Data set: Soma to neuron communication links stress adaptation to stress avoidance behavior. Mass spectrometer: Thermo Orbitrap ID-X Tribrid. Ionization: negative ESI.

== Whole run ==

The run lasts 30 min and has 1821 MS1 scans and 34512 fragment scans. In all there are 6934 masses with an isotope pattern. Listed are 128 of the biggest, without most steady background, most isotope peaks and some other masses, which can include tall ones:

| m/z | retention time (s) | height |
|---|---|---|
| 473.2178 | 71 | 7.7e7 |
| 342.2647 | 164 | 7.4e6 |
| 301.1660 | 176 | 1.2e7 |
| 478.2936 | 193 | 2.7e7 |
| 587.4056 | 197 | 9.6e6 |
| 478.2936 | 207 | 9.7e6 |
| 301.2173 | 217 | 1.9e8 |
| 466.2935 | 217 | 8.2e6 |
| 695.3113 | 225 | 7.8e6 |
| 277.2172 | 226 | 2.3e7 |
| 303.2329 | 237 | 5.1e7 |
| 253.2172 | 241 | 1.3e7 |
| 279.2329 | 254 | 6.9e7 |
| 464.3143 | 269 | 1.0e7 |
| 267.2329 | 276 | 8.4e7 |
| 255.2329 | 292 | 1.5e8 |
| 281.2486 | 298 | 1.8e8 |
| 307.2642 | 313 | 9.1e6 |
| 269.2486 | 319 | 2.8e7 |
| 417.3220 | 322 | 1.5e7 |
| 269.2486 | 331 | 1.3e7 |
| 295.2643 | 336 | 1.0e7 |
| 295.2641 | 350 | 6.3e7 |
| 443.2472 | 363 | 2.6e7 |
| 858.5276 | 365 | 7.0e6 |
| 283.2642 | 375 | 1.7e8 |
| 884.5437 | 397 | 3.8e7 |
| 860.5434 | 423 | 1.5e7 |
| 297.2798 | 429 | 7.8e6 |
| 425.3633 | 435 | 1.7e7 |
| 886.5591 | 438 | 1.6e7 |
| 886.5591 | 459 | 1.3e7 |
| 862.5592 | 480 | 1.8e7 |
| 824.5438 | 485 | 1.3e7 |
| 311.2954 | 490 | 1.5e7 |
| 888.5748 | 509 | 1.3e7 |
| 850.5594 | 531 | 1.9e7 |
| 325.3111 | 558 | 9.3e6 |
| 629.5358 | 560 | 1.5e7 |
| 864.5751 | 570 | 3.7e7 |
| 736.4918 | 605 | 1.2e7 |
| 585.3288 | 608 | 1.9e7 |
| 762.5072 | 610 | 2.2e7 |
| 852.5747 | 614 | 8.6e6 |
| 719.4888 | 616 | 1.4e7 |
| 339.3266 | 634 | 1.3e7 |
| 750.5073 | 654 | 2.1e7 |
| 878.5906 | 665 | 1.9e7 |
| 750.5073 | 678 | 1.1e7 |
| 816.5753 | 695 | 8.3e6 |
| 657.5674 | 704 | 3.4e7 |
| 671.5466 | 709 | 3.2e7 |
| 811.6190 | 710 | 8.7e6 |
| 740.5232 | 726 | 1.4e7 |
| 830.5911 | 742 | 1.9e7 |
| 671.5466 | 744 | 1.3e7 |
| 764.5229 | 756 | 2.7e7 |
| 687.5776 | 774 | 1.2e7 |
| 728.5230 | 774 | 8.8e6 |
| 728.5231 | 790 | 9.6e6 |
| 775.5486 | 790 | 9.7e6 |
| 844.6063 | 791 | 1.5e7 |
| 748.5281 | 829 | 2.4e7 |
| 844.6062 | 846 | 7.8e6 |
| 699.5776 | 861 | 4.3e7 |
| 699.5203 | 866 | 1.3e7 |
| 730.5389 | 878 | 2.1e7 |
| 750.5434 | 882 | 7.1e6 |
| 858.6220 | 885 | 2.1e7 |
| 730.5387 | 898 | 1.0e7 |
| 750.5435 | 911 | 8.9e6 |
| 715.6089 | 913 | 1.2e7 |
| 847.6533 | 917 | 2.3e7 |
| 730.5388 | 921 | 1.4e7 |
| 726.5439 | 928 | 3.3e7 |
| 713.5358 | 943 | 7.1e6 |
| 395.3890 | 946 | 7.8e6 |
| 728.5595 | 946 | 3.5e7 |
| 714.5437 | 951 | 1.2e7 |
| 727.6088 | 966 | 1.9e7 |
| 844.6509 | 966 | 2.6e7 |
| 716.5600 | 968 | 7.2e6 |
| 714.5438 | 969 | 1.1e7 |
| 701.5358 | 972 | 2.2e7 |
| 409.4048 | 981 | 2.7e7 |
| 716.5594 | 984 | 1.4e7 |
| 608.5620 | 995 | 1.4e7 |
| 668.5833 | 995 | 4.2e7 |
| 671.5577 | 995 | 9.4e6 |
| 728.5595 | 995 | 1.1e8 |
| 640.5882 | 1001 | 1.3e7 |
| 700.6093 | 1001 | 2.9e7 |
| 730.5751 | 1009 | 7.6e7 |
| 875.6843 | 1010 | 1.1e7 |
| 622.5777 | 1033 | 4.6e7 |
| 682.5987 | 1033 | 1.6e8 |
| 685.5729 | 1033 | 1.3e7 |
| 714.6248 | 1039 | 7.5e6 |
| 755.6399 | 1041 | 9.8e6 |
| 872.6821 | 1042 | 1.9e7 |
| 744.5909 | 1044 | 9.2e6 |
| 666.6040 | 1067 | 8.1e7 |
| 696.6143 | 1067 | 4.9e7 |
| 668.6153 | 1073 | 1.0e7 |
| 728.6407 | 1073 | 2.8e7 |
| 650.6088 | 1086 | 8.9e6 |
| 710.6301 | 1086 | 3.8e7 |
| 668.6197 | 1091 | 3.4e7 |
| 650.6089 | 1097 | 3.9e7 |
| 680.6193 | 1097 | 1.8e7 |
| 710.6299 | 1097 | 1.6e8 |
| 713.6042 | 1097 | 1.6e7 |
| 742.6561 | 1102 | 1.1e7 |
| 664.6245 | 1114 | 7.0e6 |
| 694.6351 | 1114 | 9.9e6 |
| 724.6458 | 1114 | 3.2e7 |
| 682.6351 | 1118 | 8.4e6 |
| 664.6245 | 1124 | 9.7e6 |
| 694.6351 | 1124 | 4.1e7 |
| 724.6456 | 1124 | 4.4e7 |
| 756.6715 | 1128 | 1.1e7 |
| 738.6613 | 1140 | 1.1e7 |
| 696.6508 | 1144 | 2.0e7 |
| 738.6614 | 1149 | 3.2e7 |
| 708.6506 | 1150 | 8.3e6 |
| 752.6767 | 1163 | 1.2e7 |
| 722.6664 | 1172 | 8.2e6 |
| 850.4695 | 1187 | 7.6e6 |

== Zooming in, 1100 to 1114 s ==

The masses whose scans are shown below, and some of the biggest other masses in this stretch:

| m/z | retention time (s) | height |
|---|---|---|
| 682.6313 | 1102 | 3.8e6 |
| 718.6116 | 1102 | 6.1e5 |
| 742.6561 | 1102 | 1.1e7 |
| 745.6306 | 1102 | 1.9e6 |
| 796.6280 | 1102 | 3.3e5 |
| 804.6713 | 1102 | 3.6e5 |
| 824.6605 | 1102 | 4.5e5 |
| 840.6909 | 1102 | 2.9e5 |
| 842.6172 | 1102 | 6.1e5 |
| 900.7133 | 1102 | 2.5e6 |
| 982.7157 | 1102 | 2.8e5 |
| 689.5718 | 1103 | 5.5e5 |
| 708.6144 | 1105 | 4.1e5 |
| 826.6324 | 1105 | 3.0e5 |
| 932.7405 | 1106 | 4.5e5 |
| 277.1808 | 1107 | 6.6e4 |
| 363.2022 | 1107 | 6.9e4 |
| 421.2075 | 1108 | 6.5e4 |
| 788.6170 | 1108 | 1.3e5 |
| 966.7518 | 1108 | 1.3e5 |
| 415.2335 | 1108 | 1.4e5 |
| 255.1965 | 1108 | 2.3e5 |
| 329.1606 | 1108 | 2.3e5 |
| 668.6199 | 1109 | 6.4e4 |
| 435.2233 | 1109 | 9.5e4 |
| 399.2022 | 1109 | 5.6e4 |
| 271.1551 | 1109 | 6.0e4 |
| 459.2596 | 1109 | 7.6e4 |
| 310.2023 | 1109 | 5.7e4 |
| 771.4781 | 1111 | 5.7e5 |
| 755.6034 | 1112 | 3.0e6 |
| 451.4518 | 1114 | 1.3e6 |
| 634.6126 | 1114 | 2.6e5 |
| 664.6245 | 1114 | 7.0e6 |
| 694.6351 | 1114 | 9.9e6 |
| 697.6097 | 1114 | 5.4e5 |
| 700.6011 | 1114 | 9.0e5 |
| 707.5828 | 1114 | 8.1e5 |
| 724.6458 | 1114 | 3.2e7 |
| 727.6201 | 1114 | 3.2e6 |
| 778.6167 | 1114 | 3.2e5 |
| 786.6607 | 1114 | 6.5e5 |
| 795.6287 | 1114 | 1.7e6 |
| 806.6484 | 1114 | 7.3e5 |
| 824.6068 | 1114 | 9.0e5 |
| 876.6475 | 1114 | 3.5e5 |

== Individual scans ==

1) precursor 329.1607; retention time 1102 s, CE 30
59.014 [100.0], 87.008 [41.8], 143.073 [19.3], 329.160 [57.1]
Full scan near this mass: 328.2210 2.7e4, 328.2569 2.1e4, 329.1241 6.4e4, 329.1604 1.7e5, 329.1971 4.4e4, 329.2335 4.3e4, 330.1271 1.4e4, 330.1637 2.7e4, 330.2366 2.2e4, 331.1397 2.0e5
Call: Ion formula probably C16H25O7-. A better scan would help confirm this.
Peaks:
- 59.014: C2H3O2-
- 87.008: C3H3O3-
- 329.160: C16H25O7- (precursor)

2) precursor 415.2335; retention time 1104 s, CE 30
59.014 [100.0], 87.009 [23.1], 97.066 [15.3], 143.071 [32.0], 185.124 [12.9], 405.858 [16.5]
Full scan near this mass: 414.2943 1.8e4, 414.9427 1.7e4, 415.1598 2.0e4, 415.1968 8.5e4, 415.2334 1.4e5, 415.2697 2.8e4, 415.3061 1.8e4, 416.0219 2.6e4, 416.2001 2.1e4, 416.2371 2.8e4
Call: Composition C21H35O8-; not identified further.
Peaks:
- 59.014: C2H3O2-
- 87.009: C3H3O3-
- 97.066: C6H9O-
- 143.071: C7H11O3-

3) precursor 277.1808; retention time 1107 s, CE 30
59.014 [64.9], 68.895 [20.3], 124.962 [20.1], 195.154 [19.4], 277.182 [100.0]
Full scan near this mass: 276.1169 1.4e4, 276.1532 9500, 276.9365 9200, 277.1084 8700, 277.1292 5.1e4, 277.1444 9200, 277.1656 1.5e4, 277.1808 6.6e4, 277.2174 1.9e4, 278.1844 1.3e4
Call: Ion C17H25O3-, likely [M-H]- of C17H26O3; structure open. The spectrum may be mixed.
Peaks:
- 59.014: C2H3O2-
- 277.182: C17H25O3- (precursor)

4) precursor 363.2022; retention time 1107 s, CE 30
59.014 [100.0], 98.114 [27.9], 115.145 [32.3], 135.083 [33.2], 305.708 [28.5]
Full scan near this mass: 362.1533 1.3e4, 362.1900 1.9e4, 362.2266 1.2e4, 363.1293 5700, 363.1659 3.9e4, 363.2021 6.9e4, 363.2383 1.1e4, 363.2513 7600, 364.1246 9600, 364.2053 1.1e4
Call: Ion formula probably C17H31O8-. A better scan would help confirm this.

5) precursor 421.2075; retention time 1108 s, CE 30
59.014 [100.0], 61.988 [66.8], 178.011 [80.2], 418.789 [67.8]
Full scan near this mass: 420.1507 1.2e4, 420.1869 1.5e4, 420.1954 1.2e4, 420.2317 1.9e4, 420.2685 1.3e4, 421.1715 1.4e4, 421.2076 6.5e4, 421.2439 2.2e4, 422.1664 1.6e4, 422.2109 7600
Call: Ion formula probably C19H33O10-.

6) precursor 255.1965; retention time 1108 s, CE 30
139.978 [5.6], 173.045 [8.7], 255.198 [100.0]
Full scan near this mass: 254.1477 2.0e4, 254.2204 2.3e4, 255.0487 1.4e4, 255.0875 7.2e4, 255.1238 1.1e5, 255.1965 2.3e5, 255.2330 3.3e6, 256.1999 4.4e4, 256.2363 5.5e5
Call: Ion formula probably C15H27O3-. A better scan would help confirm this. The spectrum may be mixed.

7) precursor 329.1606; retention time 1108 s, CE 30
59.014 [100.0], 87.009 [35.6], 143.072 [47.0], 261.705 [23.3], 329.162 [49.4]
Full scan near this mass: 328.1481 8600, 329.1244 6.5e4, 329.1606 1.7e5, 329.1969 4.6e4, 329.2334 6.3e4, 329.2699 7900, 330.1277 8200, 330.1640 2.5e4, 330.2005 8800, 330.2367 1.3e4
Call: Ion formula probably C16H25O7-. A better scan would help confirm this. The spectrum may be mixed.
Peaks:
- 59.014: C2H3O2-
- 87.009: C3H3O3-
- 143.072: C7H11O3-
- 329.162: C16H25O7- (precursor)

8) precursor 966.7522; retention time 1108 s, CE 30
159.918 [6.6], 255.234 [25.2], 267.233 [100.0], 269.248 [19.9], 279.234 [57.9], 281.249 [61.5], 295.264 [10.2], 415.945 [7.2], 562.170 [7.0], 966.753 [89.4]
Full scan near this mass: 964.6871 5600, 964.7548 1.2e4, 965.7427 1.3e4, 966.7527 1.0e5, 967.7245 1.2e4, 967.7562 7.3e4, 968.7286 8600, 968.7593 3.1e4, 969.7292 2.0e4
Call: Ion formula probably C56H105NO9P-. Class: Glycerophospholipids.
Peaks:
- 255.234: C16H31O2-
- 267.233: C17H31O2-
- 269.248: C17H33O2-
- 279.234: C18H31O2-
- 281.249: C18H33O2-
- 295.264: C19H35O2-
- 966.753: C56H105NO9P- (precursor)

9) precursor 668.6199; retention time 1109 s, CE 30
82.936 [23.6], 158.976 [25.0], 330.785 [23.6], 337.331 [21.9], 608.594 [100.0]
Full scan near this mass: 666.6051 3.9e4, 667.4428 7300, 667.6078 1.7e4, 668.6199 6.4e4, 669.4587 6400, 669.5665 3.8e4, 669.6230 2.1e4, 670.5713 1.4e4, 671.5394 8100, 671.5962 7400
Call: Ion formula probably C41H82NO5-. A better scan would help confirm this.

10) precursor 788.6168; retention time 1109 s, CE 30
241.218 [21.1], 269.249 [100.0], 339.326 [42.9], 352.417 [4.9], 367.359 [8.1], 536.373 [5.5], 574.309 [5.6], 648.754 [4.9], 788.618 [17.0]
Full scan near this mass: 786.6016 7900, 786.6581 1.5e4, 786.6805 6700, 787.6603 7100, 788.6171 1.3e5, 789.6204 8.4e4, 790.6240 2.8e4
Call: [M-H]- of PE 39:0, C44H88NO8P.
Peaks:
- 269.249: C17H33O2-
- 367.359: C24H47O2-
- 536.373: C27H55NO7P-
- 788.618: C44H87NO8P- (precursor)

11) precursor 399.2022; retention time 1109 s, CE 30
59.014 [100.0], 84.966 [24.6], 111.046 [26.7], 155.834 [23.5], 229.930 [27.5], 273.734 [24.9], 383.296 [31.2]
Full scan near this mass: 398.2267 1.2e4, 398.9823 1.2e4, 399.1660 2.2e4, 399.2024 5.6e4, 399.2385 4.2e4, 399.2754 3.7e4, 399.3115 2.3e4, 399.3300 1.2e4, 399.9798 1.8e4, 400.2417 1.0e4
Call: Ion formula probably C20H31O8-. A better scan would help confirm this. Much of the strong signal is not assigned to this ion. The spectrum may be mixed.

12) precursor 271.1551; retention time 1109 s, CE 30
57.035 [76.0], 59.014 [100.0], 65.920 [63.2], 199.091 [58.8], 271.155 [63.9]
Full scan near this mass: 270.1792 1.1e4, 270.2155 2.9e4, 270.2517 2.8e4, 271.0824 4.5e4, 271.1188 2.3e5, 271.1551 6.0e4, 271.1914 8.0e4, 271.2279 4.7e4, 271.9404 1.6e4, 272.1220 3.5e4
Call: Ion formula probably C14H23O5-. The spectrum may be mixed.
Peaks:
- 57.035: C3H5O-
- 59.014: C2H3O2-
- 271.155: C14H23O5- (precursor)

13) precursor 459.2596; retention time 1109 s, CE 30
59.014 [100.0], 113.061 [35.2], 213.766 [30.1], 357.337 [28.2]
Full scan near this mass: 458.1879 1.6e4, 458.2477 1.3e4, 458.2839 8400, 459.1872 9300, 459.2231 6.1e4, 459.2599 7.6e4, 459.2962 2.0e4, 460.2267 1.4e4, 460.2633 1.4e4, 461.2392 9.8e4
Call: Ion formula probably C23H39O9-. The spectrum may be mixed.
Peaks:
- 59.014: C2H3O2-
- 113.061: C6H9O2-

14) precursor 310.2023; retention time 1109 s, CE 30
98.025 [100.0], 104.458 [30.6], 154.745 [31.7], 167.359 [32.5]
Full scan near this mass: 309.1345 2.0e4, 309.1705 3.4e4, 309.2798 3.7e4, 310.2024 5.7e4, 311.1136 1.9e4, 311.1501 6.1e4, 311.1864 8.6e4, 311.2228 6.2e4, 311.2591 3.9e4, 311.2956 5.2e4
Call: Ion formula probably C17H28NO4-. A better scan would help confirm this.
Peaks:
- 98.025: C4H4NO2-

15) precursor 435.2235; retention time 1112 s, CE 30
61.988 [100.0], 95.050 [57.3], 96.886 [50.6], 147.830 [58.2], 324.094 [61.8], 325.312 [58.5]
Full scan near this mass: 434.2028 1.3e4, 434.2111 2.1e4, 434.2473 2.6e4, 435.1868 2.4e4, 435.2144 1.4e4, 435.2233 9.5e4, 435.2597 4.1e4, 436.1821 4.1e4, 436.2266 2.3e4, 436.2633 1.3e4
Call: Ion formula probably C20H35O10-. A better scan would help confirm this. Much of the strong signal is not assigned to this ion.

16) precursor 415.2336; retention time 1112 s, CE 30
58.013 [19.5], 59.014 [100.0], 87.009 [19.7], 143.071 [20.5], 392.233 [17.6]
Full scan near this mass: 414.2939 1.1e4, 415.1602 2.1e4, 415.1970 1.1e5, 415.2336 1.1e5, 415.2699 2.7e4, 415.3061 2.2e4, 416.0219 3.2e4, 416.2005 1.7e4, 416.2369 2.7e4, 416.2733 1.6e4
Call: Composition C21H35O8-; not identified further. A better scan would help confirm this. The spectrum may be mixed.
Peaks:
- 59.014: C2H3O2-
- 87.009: C3H3O3-
- 143.071: C7H11O3-

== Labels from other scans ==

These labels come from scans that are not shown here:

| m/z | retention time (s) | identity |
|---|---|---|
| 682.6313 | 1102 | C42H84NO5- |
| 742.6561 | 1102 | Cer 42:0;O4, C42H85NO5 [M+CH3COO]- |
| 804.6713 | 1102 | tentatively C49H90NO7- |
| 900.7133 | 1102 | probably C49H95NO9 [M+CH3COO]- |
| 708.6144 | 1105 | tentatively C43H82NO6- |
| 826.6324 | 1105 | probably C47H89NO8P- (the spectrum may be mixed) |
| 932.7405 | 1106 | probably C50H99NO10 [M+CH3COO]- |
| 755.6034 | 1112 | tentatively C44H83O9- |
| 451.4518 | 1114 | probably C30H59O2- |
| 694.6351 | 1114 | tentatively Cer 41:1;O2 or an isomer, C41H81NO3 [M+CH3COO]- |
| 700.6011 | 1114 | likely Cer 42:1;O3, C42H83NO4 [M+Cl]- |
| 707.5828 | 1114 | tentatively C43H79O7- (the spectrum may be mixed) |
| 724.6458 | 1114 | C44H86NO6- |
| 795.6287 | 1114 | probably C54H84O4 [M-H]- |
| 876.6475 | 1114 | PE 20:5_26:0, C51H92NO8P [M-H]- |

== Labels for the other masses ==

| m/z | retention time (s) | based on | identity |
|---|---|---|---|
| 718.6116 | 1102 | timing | probably [M+Cl]- of the molecule that gives 742.6561 (Cer 42:0;O4) |
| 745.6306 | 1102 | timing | probably [M+NO3]- of the molecule that gives 742.6561 (Cer 42:0;O4) |
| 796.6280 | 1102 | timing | probably [M+CF3COO]- of the molecule that gives 742.6561 (Cer 42:0;O4) |
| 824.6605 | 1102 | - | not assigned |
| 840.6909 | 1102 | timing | probably [M-H]- of the molecule that gives 900.7133 (C49H95NO9) |
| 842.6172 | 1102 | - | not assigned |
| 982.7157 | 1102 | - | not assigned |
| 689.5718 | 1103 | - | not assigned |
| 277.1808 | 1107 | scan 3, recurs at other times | probably C17H26O3 [M-H]- (the spectrum may be mixed) (perhaps background, or a peak's tail) |
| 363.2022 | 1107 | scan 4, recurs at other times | tentatively C17H31O8- (perhaps background, or a peak's tail) |
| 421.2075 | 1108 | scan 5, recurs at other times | tentatively C19H33O10- (perhaps background, or a peak's tail) |
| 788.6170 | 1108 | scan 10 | PE 39:0, C44H88NO8P [M-H]- |
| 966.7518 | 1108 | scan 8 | tentatively C56H105NO9P- |
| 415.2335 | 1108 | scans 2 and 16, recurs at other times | C21H35O8- (perhaps background, or a peak's tail) |
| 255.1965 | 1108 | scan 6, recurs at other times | tentatively C15H27O3- (the spectrum may be mixed) (perhaps background, or a peak's tail) |
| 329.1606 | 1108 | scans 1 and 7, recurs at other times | tentatively C16H25O7- (perhaps background, or a peak's tail) |
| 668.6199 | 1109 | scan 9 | tentatively C41H82NO5- |
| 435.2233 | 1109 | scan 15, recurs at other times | tentatively C20H35O10- (the spectrum may be mixed) (perhaps background, or a peak's tail) |
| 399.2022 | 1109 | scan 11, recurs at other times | tentatively C20H31O8- (the spectrum may be mixed) (perhaps background, or a peak's tail) |
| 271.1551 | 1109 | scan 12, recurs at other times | tentatively C14H23O5- (the spectrum may be mixed) (perhaps background, or a peak's tail) |
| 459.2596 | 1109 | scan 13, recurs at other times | tentatively C23H39O9- (the spectrum may be mixed) (perhaps background, or a peak's tail) |
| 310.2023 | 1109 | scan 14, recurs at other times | tentatively C17H28NO4- (perhaps background, or a peak's tail) |
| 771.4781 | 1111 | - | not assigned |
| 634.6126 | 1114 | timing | probably [M-H]- of the molecule that gives 694.6351 (tentatively Cer 41:1;O2 or an isomer) |
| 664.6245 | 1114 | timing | probably [M-H]- of the molecule that gives 700.6011 (likely Cer 42:1;O3) |
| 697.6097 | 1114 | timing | probably [M+NO3]- of the molecule that gives 694.6351 (tentatively Cer 41:1;O2 or an isomer) |
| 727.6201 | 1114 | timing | probably [M+NO3]- of the molecule that gives 700.6011 (likely Cer 42:1;O3) |
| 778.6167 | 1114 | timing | probably [M+CF3COO]- of the molecule that gives 700.6011 (likely Cer 42:1;O3) |
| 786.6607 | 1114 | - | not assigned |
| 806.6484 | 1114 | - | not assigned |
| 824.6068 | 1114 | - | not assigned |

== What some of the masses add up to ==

- At 1102 s, 4 masses probably come from one molecule, Cer 42:0;O4 (C42H85NO5): 742.6561 [M+CH3COO]-, 718.6116 [M+Cl]-, 745.6306 [M+NO3]- and 796.6280 [M+CF3COO]-.
- At 1102 s, 2 masses probably come from one molecule, C49H95NO9: 900.7133 [M+CH3COO]- and 840.6909 [M-H]-.
- At 1114 s, 4 masses probably come from one molecule, likely Cer 42:1;O3 (C42H83NO4): 700.6011 [M+Cl]-, 664.6245 [M-H]-, 727.6201 [M+NO3]- and 778.6167 [M+CF3COO]-.
- At 1114 s, 3 masses probably come from one molecule, tentatively Cer 41:1;O2 or an isomer (C41H81NO3): 694.6351 [M+CH3COO]-, 634.6126 [M-H]- and 697.6097 [M+NO3]-.